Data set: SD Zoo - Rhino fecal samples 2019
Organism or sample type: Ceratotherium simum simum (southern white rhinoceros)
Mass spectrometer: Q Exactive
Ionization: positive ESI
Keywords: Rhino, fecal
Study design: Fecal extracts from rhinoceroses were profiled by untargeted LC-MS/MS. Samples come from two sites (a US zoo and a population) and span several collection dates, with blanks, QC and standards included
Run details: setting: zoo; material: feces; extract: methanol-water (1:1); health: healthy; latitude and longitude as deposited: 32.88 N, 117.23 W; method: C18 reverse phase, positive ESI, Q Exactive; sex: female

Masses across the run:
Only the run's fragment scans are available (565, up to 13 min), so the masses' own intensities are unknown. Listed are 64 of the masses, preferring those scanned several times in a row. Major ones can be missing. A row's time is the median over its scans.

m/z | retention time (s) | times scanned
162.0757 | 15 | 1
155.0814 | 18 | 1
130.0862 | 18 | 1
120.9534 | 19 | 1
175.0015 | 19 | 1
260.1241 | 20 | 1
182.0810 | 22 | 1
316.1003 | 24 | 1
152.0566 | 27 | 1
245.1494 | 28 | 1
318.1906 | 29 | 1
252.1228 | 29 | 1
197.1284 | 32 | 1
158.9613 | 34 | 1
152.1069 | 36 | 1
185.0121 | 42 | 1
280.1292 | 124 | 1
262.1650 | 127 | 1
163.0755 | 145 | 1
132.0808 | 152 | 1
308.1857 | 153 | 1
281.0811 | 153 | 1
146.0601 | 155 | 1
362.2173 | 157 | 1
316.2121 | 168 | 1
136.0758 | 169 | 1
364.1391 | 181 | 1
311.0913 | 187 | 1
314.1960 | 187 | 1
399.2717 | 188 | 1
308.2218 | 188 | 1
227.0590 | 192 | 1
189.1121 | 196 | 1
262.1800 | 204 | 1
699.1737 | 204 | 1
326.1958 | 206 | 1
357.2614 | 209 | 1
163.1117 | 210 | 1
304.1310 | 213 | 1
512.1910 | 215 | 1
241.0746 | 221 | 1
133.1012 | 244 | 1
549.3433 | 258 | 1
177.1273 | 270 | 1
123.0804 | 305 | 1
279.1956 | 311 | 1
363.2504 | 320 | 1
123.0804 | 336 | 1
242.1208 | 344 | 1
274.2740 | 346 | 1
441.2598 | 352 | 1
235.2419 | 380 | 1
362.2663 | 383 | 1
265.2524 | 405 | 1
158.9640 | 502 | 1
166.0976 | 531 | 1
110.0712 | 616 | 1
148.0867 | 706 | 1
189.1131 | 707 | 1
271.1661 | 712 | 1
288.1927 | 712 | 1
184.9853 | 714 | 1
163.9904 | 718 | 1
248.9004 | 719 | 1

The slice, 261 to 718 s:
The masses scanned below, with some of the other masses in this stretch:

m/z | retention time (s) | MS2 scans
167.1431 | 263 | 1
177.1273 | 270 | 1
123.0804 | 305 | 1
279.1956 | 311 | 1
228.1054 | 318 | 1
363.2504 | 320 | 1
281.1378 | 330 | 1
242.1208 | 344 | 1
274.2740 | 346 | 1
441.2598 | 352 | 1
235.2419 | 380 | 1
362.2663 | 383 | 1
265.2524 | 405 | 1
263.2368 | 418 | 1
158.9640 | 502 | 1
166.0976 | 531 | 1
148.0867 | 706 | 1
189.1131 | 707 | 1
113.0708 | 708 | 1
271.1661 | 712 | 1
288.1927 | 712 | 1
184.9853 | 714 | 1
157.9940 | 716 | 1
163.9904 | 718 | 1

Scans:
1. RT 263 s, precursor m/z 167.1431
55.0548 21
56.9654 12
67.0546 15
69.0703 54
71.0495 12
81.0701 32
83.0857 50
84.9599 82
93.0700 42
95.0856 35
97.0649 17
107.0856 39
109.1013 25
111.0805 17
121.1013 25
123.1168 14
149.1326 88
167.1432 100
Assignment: Composition C11H19O+; not identified further.
Peak assignments: 55.0548 = C4H7+; 67.0546 = C5H7+; 69.0703 = C5H9+ loss of C6H10O; 71.0495 = C4H7O+ loss of C7H12; 81.0701 = C6H9+ loss of C5H10O; 83.0857 = C6H11+ loss of C5H8O; 93.0700 = C7H9+ loss of C4H10O; 95.0856 = C7H11+ loss of C4H8O; 97.0649 = C6H9O+ loss of C5H10; 107.0856 = C8H11+ loss of C3H8O; 109.1013 = C8H13+ loss of C3H6O; 111.0805 = C7H11O+ loss of C4H8; 121.1013 = C9H13+ loss of C2H6O; 123.1168 = C9H15+ loss of C2H4O; 149.1326 = C11H17+ loss of H2O; 167.1432 = precursor

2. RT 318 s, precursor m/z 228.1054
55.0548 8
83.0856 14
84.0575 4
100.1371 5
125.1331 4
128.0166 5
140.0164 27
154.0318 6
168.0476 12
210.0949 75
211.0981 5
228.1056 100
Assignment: Ion C11H18NO2S+, likely [M+H]+ of C11H17NO2S; structure open.
Possible structures for C11H17NO2S [M+H]+ (probability): 0.11 N-(6-hydroxyhexyl)thiophene-2-carboxamide, O=C(NCCCCCCO)c1cccs1; 0.06 CC(C)C(C)CC(O)c1nc(C=O)cs1; 0.83 other
Peak assignments: 55.0548 = C4H7+; 83.0856 = C6H11+; 125.1331 = C9H17+; 128.0166 = C5H6NOS+; 140.0164 = C6H6NOS+ loss of C5H12O; 154.0318 = C7H8NOS+ loss of C4H10O; 168.0476 = C8H10NOS+ loss of C3H8O; 210.0949 = C11H16NOS+ loss of H2O; 228.1056 = precursor

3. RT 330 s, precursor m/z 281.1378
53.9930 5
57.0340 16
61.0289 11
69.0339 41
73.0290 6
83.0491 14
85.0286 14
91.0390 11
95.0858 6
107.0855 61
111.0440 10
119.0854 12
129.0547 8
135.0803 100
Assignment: Composition C15H21O5+; not identified further.
Possible structures for C15H22O6 [M+H-H2O]+ (probability): 0.27 Cc1ccc(C2OC(CO)C(O)C(C(O)CO)O2)cc1C; 0.09 Cc1ccc(C2OCC(O)C(C(O)C(O)CO)O2)cc1C; 0.07 Cc1ccc(C2OCC(O)C(C(O)C(O)CO)O2)c(C)c1; 0.57 other
Peak assignments: 57.0340 = C3H5O+; 61.0289 = C2H5O2+; 69.0339 = C4H5O+; 73.0290 = C3H5O2+; 83.0491 = C5H7O+; 85.0286 = C4H5O2+; 91.0390 = C3H7O3+; 95.0858 = C7H11+; 107.0855 = C8H11+; 111.0440 = C6H7O2+; 119.0854 = C9H11+; 129.0547 = C6H9O3+; 135.0803 = C9H11O+

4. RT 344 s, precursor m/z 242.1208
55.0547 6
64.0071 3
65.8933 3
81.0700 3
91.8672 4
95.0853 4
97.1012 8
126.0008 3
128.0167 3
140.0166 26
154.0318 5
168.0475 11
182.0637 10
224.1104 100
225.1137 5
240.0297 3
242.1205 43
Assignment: Ion C12H20NO2S+, likely [M+H]+ of C12H19NO2S; structure open.
Peak assignments: 55.0547 = C4H7+; 97.1012 = C7H13+; 140.0166 = C6H6NOS+; 154.0318 = C7H8NOS+ loss of C5H12O; 168.0475 = C8H10NOS+ loss of C4H10O; 182.0637 = C9H12NOS+ loss of C3H8O; 224.1104 = C12H18NOS+ loss of H2O; 242.1205 = precursor

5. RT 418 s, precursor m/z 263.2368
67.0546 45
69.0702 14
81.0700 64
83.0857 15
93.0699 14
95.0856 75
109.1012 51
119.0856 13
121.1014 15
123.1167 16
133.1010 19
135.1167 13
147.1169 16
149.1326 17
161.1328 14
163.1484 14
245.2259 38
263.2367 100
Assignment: Composition C18H31O+; not identified further. Likely class: Fatty Acyls.
Peak assignments: 67.0546 = C5H7+; 69.0702 = C5H9+; 81.0700 = C6H9+; 83.0857 = C6H11+; 93.0699 = C7H9+; 95.0856 = C7H11+; 109.1012 = C8H13+; 119.0856 = C9H11+; 121.1014 = C9H13+; 123.1167 = C9H15+; 133.1010 = C10H13+; 135.1167 = C10H15+; 147.1169 = C11H15+; 149.1326 = C11H17+; 161.1328 = C12H17+; 163.1484 = C12H19+; 245.2259 = C18H29+ loss of H2O; 263.2367 = precursor

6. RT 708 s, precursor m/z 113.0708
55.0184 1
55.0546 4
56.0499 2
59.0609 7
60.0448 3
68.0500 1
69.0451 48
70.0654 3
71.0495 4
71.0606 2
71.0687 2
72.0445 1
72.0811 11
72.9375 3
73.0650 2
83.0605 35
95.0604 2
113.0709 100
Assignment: Composition C5H9N2O+; not identified further.
Peak assignments: 55.0546 = C4H7+ loss of CH2N2O; 59.0609 = C2H7N2+ loss of C3H2O; 60.0448 = C2H6NO+ loss of C3H3N; 69.0451 = C3H5N2+ loss of C2H4O; 70.0654 = C4H8N+ loss of HNCO; 71.0606 = C3H7N2+ loss of C2H2O; 83.0605 = C4H7N2+ loss of CH2O; 113.0709 = precursor

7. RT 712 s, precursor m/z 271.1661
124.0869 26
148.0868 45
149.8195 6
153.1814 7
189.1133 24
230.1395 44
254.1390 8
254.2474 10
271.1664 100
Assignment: Composition C14H19N6+; not identified further. This ion alone may not settle the call.
Peak assignments: 124.0869 = C6H10N3+; 148.0868 = C8H10N3+; 189.1133 = C10H13N4+ loss of C4H6N2; 230.1395 = C12H16N5+ loss of C2H3N; 271.1664 = precursor

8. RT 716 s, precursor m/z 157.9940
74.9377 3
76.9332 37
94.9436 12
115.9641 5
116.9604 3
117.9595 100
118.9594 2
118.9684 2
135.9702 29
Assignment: Likely inorganic or metal-containing ion.

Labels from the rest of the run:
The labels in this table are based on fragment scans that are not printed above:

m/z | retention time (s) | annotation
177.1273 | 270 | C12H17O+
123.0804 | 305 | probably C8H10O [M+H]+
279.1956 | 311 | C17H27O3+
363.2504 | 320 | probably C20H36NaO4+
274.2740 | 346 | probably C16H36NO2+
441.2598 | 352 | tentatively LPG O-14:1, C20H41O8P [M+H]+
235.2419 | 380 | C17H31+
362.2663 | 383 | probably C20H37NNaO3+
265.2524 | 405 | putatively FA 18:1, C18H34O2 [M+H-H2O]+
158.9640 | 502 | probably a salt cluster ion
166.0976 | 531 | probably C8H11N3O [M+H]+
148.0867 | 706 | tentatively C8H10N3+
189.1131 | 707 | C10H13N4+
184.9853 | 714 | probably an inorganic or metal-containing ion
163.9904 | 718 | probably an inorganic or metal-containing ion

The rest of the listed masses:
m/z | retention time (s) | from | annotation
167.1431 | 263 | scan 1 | C11H19O+
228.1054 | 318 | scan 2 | probably C11H17NO2S [M+H]+
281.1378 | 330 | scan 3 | C15H21O5+
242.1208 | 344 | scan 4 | probably C12H19NO2S [M+H]+
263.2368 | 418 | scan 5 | C18H31O+
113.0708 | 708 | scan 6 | C5H9N2O+
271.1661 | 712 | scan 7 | probably C14H19N6+
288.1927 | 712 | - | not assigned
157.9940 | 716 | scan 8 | probably an inorganic or metal-containing ion